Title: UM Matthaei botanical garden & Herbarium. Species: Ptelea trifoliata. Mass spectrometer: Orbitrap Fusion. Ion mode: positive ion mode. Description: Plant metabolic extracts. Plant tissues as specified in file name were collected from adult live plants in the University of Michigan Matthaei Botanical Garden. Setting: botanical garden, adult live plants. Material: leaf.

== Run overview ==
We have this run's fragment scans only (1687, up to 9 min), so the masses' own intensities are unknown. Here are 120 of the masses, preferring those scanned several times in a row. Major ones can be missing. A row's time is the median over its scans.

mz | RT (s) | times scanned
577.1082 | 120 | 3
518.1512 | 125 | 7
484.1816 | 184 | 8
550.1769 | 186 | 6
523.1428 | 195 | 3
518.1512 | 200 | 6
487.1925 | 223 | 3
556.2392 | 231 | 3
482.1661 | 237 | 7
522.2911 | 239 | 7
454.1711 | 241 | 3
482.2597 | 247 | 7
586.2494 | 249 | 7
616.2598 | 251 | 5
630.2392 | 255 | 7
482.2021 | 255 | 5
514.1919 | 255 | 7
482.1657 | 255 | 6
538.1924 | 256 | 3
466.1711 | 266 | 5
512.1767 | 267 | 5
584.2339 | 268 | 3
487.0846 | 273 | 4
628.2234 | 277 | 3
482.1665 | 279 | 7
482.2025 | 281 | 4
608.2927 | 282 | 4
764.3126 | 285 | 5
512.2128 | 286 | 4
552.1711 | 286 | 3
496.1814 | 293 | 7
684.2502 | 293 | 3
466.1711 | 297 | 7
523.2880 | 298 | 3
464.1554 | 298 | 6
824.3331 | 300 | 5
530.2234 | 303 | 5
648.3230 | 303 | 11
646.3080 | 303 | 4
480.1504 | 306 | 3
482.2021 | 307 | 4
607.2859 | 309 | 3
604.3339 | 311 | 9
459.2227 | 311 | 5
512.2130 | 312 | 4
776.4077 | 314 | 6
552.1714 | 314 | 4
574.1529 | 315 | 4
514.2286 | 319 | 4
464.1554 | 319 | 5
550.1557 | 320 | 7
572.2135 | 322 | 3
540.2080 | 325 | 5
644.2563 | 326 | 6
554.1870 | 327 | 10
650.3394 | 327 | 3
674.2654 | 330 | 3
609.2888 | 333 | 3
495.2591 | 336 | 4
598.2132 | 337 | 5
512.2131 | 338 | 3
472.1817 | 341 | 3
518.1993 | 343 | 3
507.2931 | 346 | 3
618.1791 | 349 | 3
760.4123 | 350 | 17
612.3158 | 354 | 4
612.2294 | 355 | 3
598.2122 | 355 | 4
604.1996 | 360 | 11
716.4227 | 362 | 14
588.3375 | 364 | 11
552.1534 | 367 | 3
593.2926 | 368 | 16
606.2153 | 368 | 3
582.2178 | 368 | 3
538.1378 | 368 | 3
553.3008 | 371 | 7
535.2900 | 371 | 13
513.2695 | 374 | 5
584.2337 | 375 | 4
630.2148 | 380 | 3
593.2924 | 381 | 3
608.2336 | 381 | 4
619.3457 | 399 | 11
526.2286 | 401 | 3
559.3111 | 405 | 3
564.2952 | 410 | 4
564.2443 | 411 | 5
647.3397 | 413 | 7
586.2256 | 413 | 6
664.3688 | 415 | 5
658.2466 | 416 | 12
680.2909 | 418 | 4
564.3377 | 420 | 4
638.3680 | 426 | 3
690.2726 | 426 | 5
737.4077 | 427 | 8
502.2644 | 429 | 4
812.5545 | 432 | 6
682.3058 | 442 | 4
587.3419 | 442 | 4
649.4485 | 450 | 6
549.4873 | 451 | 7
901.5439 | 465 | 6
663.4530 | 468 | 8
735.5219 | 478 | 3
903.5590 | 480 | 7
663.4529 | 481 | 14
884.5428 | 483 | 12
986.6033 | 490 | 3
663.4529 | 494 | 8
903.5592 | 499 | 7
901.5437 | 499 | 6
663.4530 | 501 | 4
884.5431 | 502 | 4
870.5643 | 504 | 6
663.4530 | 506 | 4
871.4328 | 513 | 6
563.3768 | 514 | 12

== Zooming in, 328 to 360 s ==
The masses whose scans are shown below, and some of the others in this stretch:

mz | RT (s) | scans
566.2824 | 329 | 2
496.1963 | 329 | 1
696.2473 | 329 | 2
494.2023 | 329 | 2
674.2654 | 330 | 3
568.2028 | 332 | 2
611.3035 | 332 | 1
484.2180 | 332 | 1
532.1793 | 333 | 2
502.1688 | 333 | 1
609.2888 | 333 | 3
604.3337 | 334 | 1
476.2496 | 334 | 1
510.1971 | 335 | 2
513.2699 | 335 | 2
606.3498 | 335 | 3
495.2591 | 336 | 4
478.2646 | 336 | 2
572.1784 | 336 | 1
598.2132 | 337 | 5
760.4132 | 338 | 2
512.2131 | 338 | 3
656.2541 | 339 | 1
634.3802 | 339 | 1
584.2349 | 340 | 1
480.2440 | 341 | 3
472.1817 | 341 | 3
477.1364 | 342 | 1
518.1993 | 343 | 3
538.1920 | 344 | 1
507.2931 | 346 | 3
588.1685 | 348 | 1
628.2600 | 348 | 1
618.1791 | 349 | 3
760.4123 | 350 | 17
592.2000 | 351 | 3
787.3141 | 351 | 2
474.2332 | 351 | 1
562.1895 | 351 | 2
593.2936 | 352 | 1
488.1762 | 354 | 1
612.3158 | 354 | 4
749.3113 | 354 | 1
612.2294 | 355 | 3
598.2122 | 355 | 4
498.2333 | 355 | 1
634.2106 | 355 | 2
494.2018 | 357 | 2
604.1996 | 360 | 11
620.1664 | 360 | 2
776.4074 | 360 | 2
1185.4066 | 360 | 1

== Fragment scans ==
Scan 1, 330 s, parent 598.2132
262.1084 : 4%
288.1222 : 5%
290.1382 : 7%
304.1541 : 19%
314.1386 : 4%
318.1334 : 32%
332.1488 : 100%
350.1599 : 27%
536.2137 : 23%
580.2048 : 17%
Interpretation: Ion formula probably C27H36NO14+.
Fragment ions: 580.2048 C27H34NO13+ loss of H2O; 536.2137 C26H34NO11+ loss of CH2O3; 350.1599 C18H24NO6+; 332.1488 C18H22NO5+; 318.1334 C17H20NO5+; 304.1541 C17H22NO4+; 290.1382 C16H20NO4+; 288.1222 C16H18NO4+

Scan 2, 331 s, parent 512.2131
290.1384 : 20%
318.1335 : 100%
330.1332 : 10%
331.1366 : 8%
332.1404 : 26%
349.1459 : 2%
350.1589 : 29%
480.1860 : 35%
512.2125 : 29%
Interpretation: C24H34NO11+; most likely C24H33NO11 as [M+H]+. No structure assigned.
Fragment ions: 512.2125 C24H34NO11+ (precursor); 480.1860 C23H30NO10+ loss of CH4O; 350.1589 C18H24NO6+; 332.1404 C22H20O3+•; 330.1332 C18H20NO5+; 318.1335 C17H20NO5+; 290.1384 C16H20NO4+

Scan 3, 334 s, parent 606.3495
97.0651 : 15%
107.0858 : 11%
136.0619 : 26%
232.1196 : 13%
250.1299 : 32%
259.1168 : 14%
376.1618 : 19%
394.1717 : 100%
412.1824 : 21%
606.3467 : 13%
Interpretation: Ion formula probably C30H48N5O8+.
Fragment ions: 606.3467 C30H48N5O8+ (precursor); 412.1824 C17H26N5O7+; 394.1717 C17H24N5O6+; 376.1618 C17H22N5O5+; 232.1196 C11H14N5O+; 136.0619 C5H6N5+; 107.0858 C8H11+; 97.0651 C6H9O+

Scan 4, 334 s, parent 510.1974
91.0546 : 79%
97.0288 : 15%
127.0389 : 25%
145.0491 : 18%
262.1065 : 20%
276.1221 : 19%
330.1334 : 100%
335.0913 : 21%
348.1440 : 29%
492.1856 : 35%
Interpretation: Ion formula probably C24H32NO11+.
Fragment ions: 492.1856 C24H30NO10+ loss of H2O; 348.1440 C18H22NO6+; 330.1334 C18H20NO5+; 276.1221 C15H18NO4+; 262.1065 C14H16NO4+; 145.0491 C6H9O4+; 127.0389 C6H7O3+; 97.0288 C5H5O2+; 91.0546 C7H7+

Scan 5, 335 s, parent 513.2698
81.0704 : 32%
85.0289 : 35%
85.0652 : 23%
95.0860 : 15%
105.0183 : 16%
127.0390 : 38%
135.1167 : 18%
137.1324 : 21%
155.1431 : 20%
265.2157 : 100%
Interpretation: C26H41O10+; most likely C26H40O10 as [M+H]+. No structure assigned.
Fragment ions: 265.2157 C17H29O2+; 155.1431 C10H19O+; 137.1324 C10H17+; 135.1167 C10H15+; 127.0390 C6H7O3+; 105.0183 C3H5O4+; 95.0860 C7H11+; 85.0652 C5H9O+; 85.0289 C4H5O2+; 81.0704 C6H9+

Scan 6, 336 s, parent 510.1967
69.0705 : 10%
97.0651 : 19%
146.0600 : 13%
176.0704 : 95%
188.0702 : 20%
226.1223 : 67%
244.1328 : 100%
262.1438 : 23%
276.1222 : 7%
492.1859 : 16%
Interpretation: Ion formula probably C24H32NO11+.
Fragment ions: 492.1859 C24H30NO10+ loss of H2O; 276.1222 C15H18NO4+; 262.1438 C15H20NO3+; 244.1328 C15H18NO2+; 226.1223 C15H16NO+; 188.0702 C11H10NO2+; 176.0704 C10H10NO2+; 146.0600 C9H8NO+; 97.0651 C6H9O+; 69.0705 C5H9+

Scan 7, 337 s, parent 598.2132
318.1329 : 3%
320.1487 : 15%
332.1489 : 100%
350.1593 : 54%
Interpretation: Composition C27H36NO14+; not identified further.
Fragment ions: 350.1593 C18H24NO6+; 332.1489 C18H22NO5+; 320.1487 C17H22NO5+

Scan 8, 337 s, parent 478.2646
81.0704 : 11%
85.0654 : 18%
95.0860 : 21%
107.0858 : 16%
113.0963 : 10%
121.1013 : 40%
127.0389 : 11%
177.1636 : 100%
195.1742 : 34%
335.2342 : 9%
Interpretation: C22H40NO10+; most likely C22H36O10 as [M+NH4]+. No structure assigned.
Fragment ions: 195.1742 C13H23O+; 177.1636 C13H21+; 127.0389 C6H7O3+; 121.1013 C9H13+; 113.0963 C7H13O+; 107.0858 C8H11+; 95.0860 C7H11+; 85.0654 C5H9O+; 81.0704 C6H9+

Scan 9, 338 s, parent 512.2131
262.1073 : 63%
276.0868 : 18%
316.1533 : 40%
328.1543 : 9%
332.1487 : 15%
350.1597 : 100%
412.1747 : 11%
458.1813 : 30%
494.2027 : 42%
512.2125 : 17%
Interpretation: C24H34NO11+; most likely C24H33NO11 as [M+H]+. No structure assigned.
Fragment ions: 512.2125 C24H34NO11+ (precursor); 494.2027 C24H32NO10+ loss of H2O; 458.1813 C24H28NO8+ loss of 3 H2O; 412.1747 C23H26NO6+; 350.1597 C18H24NO6+; 332.1487 C18H22NO5+; 328.1543 C19H22NO4+; 316.1533 C18H22NO4+; 276.0868 C14H14NO5+; 262.1073 C14H16NO4+

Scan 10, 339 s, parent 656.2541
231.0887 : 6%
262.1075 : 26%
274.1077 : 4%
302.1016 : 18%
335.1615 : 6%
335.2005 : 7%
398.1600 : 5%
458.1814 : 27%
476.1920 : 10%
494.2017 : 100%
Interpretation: C30H42NO15+; most likely C30H41NO15 as [M+H]+. No structure assigned.
Fragment ions: 494.2017 C24H32NO10+; 476.1920 C24H30NO9+; 458.1814 C24H28NO8+; 398.1600 C22H24NO6+; 335.2005 C23H27O2+; 302.1016 C16H16NO5+; 274.1077 C15H16NO4+; 262.1075 C14H16NO4+

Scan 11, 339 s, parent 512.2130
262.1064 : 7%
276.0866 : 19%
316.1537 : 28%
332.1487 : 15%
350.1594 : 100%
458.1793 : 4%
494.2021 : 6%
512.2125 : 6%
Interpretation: Ion formula probably C24H34NO11+.
Fragment ions: 512.2125 C24H34NO11+ (precursor); 494.2021 C24H32NO10+ loss of H2O; 350.1594 C18H24NO6+; 332.1487 C18H22NO5+; 316.1537 C18H22NO4+; 276.0866 C14H14NO5+; 262.1064 C14H16NO4+

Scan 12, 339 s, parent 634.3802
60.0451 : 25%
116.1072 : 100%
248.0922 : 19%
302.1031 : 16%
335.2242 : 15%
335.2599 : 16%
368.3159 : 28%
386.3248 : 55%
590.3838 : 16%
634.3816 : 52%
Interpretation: Fragments with one fitting formula: 116.1072 C6H14NO+, 60.0451 C2H6NO+.

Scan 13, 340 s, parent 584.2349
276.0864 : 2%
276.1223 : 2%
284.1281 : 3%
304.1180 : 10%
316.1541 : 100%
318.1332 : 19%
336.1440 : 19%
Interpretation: Ion formula probably C27H38NO13+.
Fragment ions: 336.1440 C17H22NO6+; 318.1332 C17H20NO5+; 316.1541 C18H22NO4+; 304.1180 C16H18NO5+

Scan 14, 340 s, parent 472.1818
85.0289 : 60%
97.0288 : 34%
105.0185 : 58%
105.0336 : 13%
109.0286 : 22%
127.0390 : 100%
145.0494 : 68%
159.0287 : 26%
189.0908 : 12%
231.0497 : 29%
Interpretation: C21H30NO11+; most likely C21H26O11 as [M+NH4]+. No structure assigned.
Fragment ions: 231.0497 C9H11O7+; 189.0908 C12H13O2+; 159.0287 C6H7O5+; 145.0494 C6H9O4+; 127.0390 C6H7O3+; 109.0286 C6H5O2+; 105.0336 C7H5O+; 105.0185 C3H5O4+; 97.0288 C5H5O2+; 85.0289 C4H5O2+

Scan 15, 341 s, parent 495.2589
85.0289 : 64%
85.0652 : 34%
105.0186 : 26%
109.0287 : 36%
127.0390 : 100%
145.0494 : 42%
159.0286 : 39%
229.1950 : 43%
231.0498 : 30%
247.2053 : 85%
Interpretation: Comes out with scan 5, and the two masses fit one molecule, C26H40O10, as [M+H]+ there and [M+H-H2O]+ here. So this ion is probably C26H39O9+.
Fragment ions: 247.2053 C17H27O+; 231.0498 C9H11O7+; 229.1950 C17H25+; 159.0286 C6H7O5+; 145.0494 C6H9O4+; 127.0390 C6H7O3+; 109.0287 C6H5O2+; 105.0186 C3H5O4+; 85.0652 C5H9O+; 85.0289 C4H5O2+

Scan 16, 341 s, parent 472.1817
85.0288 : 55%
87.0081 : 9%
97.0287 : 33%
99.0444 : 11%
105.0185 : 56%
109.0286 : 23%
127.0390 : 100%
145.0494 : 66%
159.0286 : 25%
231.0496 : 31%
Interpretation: C21H30NO11+; most likely C21H26O11 as [M+NH4]+. No structure assigned.
Fragment ions: 231.0496 C9H11O7+; 159.0286 C6H7O5+; 145.0494 C6H9O4+; 127.0390 C6H7O3+; 109.0286 C6H5O2+; 105.0185 C3H5O4+; 99.0444 C5H7O2+; 97.0287 C5H5O2+; 87.0081 C3H3O3+; 85.0288 C4H5O2+

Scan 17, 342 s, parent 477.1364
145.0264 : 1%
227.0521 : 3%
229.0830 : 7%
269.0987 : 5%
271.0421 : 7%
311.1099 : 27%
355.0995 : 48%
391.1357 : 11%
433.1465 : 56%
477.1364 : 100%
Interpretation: Appears at about the same time as scan 14, and the two masses fit one molecule, C21H26O11, as [M+NH4]+ there and [M+Na]+ here. That would make the ion C21H26NaO11+.
Fragment ions: 477.1364 C21H26NaO11+ (precursor); 433.1465 C20H26NaO9+ loss of CO2; 391.1357 C18H24NaO8+ loss of C3H2O3; 355.0995 C14H20NaO9+; 311.1099 C13H20NaO7+; 271.0421 C9H12NaO8+; 269.0987 C11H18NaO6+; 229.0830 C12H14NaO3+; 227.0521 C8H12NaO6+
Possible structures for C21H26O11 [M+Na]+ (probability): CC(=CCOC(=O)c1ccccc1)COC1OC(COC(=O)CC(=O)O)C(O)C(O)C1O (in silico), p=0.15; other, p=0.85

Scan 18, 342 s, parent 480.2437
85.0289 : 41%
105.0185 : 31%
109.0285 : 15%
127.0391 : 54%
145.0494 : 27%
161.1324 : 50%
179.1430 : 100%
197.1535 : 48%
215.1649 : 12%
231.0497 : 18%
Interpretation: C21H38NO11+; most likely C21H34O11 as [M+NH4]+. No structure assigned.
Fragment ions: 231.0497 C9H11O7+; 215.1649 C12H23O3+; 197.1535 C12H21O2+; 179.1430 C12H19O+; 161.1324 C12H17+; 145.0494 C6H9O4+; 127.0391 C6H7O3+; 109.0285 C6H5O2+; 105.0185 C3H5O4+; 85.0289 C4H5O2+

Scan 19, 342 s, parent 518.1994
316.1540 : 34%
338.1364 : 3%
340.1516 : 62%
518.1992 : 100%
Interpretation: C24H33NNaO10+; most likely C24H33NO10 as [M+Na]+. No structure assigned.
Fragment ions: 518.1992 C24H33NNaO10+ (precursor); 340.1516 C18H23NNaO4+; 338.1364 C18H21NNaO4+; 316.1540 C18H22NO4+

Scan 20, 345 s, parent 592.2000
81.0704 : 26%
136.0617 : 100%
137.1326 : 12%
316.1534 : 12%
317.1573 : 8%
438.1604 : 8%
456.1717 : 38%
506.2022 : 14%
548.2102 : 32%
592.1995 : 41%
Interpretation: Losses from the precursor: CO2 to 548.2102, C3H2O3 to 506.2022. Fragments with one fitting formula: 137.1326 C10H17+, 81.0704 C6H9+.

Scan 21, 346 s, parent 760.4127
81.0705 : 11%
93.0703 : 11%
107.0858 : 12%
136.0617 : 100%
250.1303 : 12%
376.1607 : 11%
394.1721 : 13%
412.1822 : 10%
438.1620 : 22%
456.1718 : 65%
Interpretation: Fragments with one fitting formula: 107.0858 C8H11+, 93.0703 C7H9+, 81.0705 C6H9+.

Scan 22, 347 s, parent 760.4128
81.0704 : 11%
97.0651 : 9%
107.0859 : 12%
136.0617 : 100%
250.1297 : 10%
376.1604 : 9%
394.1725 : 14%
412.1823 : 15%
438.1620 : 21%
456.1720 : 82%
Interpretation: Fragments with one fitting formula: 107.0859 C8H11+, 97.0651 C6H9O+, 81.0704 C6H9+.

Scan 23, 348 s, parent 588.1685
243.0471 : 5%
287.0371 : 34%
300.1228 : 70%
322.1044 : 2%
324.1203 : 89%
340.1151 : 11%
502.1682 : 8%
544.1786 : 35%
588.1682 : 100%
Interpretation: C26H31NNaO13+; most likely C26H31NO13 as [M+Na]+. No structure assigned.
Fragment ions: 588.1682 C26H31NNaO13+ (precursor); 544.1786 C25H31NNaO11+ loss of CO2; 502.1682 C23H29NNaO10+ loss of C3H2O3; 340.1151 C17H19NNaO5+; 324.1203 C17H19NNaO4+; 300.1228 C17H18NO4+; 287.0371 C9H12NaO9+; 243.0471 C8H12NaO7+

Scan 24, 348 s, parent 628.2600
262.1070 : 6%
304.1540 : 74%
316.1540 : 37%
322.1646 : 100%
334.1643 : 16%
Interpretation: Ion formula probably C29H42NO14+.
Fragment ions: 334.1643 C18H24NO5+; 322.1646 C17H24NO5+; 316.1540 C18H22NO4+; 304.1540 C17H22NO4+; 262.1070 C14H16NO4+

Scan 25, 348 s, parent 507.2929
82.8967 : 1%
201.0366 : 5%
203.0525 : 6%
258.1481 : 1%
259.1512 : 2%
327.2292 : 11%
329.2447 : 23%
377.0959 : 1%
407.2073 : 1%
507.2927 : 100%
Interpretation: C26H44NaO8+; most likely C26H44O8 as [M+Na]+. No structure assigned. Likely class: Prenol lipids.
Fragment ions: 507.2927 C26H44NaO8+ (precursor); 329.2447 C20H34NaO2+; 327.2292 C20H32NaO2+; 259.1512 C11H24NaO5+; 203.0525 C6H12NaO6+; 201.0366 C6H10NaO6+

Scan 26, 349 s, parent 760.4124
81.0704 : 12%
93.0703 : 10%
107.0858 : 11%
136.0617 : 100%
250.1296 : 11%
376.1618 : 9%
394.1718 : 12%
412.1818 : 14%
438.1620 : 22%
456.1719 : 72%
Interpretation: Fragments with one fitting formula: 107.0858 C8H11+, 93.0703 C7H9+, 81.0704 C6H9+.

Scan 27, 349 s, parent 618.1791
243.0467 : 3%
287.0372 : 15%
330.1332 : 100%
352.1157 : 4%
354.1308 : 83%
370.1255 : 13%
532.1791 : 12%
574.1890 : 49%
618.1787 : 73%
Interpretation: C27H33NNaO14+; most likely C27H33NO14 as [M+Na]+. No structure assigned.
Fragment ions: 618.1787 C27H33NNaO14+ (precursor); 574.1890 C26H33NNaO12+ loss of CO2; 532.1791 C24H31NNaO11+ loss of C3H2O3; 370.1255 C18H21NNaO6+; 354.1308 C18H21NNaO5+; 287.0372 C9H12NaO9+

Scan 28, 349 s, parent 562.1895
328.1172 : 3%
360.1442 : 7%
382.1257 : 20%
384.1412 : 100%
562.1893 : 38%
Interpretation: C25H33NNaO12+; most likely C25H33NO12 as [M+Na]+. No structure assigned. Another ion of the same compound would help confirm this.
Fragment ions: 562.1893 C25H33NNaO12+ (precursor); 384.1412 C19H23NNaO6+; 382.1257 C19H21NNaO6+; 360.1442 C19H22NO6+

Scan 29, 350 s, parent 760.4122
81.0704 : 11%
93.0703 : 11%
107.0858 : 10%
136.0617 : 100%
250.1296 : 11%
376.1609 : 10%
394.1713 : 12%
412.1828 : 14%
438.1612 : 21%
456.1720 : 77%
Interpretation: Fragments with one fitting formula: 107.0858 C8H11+, 93.0703 C7H9+, 81.0704 C6H9+.

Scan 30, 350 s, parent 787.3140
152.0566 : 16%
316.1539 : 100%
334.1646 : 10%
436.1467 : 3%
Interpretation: Composition C38H52NaO16+; not identified further. A better scan would help confirm this.

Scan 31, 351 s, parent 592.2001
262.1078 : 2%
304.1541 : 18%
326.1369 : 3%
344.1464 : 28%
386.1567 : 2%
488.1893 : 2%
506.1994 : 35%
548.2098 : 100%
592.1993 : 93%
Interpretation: Losses from the precursor: CO2 to 548.2098, C3H2O3 to 506.1994. Formula candidates: C21H39NO16P+, score 0.43; C26H35NNaO13+, score 0.26.

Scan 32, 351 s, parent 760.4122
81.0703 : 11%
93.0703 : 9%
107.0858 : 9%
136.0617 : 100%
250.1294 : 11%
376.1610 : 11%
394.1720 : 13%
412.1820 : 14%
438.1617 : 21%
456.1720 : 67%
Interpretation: Fragments with one fitting formula: 107.0858 C8H11+, 93.0703 C7H9+, 81.0703 C6H9+.

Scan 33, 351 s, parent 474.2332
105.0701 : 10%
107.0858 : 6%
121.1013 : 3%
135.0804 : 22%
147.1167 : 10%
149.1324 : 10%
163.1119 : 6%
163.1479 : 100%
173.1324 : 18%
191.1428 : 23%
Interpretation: C22H36NO10+; most likely C22H32O10 as [M+NH4]+. No structure assigned. Another ion of the same compound would help confirm this.
Fragment ions: 191.1428 C13H19O+; 173.1324 C13H17+; 163.1479 C12H19+; 163.1119 C11H15O+; 149.1324 C11H17+; 147.1167 C11H15+; 135.0804 C9H11O+; 107.0858 C8H11+; 105.0701 C8H9+

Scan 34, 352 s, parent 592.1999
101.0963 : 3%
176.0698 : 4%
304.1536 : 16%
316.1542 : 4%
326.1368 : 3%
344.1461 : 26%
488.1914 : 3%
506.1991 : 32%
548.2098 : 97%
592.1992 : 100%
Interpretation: Losses from the precursor: CO2 to 548.2098, C3H2O3 to 506.1991. Formula candidates: C32H34NO8S+, score 0.15.

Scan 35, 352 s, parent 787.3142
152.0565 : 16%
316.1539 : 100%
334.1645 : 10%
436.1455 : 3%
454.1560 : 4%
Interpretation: Composition C38H52NaO16+; not identified further. A better scan would help confirm this.

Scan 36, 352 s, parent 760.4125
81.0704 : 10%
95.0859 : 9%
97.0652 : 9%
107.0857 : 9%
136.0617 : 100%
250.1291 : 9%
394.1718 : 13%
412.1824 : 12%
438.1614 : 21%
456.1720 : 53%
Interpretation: Fragments with one fitting formula: 107.0857 C8H11+, 97.0652 C6H9O+, 95.0859 C7H11+, 81.0704 C6H9+.

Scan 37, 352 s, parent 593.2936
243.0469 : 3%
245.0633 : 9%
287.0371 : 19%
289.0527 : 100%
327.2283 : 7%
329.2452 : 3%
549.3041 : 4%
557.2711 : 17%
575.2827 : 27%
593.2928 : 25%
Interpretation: C29H46NaO11+; most likely C29H46O11 as [M+Na]+. No structure assigned. Likely class: Prenol lipids.
Fragment ions: 593.2928 C29H46NaO11+ (precursor); 575.2827 C29H44NaO10+ loss of H2O; 549.3041 C28H46NaO9+ loss of CO2; 327.2283 C20H32NaO2+; 289.0527 C9H14NaO9+; 287.0371 C9H12NaO9+; 245.0633 C8H14NaO7+

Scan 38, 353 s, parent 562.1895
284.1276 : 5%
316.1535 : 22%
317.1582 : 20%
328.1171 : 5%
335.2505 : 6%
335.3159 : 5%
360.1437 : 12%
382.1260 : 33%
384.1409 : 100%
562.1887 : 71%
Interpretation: Ion formula probably C25H33NNaO12+. Another ion of the same compound would help confirm this.
Fragment ions: 562.1887 C25H33NNaO12+ (precursor); 384.1409 C19H23NNaO6+; 382.1260 C19H21NNaO6+; 284.1276 C17H18NO3+

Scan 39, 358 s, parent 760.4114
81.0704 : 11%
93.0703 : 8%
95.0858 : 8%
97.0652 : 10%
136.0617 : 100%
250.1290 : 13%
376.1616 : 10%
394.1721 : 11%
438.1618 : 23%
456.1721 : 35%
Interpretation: Fragments with one fitting formula: 97.0652 C6H9O+, 95.0858 C7H11+, 93.0703 C7H9+, 81.0704 C6H9+.

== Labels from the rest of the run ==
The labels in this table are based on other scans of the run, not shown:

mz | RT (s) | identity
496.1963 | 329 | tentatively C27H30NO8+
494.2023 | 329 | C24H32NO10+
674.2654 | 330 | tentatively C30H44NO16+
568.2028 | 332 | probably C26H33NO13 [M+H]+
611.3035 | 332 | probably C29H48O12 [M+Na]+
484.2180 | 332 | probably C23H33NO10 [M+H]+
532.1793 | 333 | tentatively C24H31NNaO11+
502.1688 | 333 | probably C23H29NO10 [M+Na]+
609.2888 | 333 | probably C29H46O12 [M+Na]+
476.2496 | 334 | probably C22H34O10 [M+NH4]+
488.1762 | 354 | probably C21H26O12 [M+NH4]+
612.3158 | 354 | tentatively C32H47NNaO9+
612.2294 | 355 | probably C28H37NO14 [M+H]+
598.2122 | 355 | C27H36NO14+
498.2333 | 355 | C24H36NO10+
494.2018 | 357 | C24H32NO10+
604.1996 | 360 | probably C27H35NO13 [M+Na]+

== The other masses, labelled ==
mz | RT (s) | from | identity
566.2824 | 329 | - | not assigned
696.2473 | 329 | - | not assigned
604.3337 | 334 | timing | probably [M+NH4]+ of the molecule that gives 609.2888 (C29H46O12)
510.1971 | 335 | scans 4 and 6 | tentatively C24H32NO11+
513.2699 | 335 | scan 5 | probably C26H40O10 [M+H]+
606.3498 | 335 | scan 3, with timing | tentatively C30H48N5O8+, though it may just be [M+NH4]+ of the molecule that gives 611.3035 (C29H48O12)
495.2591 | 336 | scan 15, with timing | probably [M+H-H2O]+ of the molecule that gives 513.2699 (C26H40O10)
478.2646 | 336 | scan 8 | probably C22H36O10 [M+NH4]+
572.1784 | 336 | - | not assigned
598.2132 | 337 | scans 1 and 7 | tentatively C27H36NO14+
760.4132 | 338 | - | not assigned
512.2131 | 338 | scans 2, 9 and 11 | probably C24H33NO11 [M+H]+
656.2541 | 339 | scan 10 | probably C30H41NO15 [M+H]+
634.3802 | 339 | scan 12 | not assigned
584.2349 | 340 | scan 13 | tentatively C27H38NO13+
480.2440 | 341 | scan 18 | probably C21H34O11 [M+NH4]+
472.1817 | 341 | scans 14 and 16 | probably C21H26O11 [M+NH4]+
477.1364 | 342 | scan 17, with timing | probably [M+Na]+ of the molecule that gives 472.1817 (C21H26O11)
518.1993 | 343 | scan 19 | probably C24H33NO10 [M+Na]+
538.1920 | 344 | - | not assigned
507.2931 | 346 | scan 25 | probably C26H44O8 [M+Na]+
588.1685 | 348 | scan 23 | probably C26H31NO13 [M+Na]+
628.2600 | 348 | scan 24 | tentatively C29H42NO14+
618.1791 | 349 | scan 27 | probably C27H33NO14 [M+Na]+
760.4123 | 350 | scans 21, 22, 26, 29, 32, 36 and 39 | not assigned
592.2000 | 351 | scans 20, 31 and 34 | not assigned
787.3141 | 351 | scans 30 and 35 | probably C38H52NaO16+
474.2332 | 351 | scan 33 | probably C22H32O10 [M+NH4]+
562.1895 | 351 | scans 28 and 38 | probably C25H33NO12 [M+Na]+
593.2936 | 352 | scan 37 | probably C29H46O11 [M+Na]+
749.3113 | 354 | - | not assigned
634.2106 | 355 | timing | probably [M+Na]+ of the molecule that gives 612.2294 (C28H37NO14)
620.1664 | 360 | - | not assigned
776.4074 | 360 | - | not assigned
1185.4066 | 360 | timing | probably [2M+Na]+ of the molecule that gives 604.1996 (C27H35NO13)

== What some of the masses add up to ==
- At 333 s, 2 masses probably come from one molecule, C29H46O12: 609.2888 [M+Na]+ and 604.3337 [M+NH4]+.
- At 335 s, 2 masses probably come from one molecule, C26H40O10: 513.2699 [M+H]+ and 495.2591 [M+H-H2O]+.
- At 341 s, 2 masses probably come from one molecule, C21H26O11: 472.1817 [M+NH4]+ and 477.1364 [M+Na]+.
- At 355 s, 2 masses probably come from one molecule, C28H37NO14: 612.2294 [M+H]+ and 634.2106 [M+Na]+.
- At 360 s, 2 masses probably come from one molecule, C27H35NO13: 604.1996 [M+Na]+ and 1185.4066 [2M+Na]+.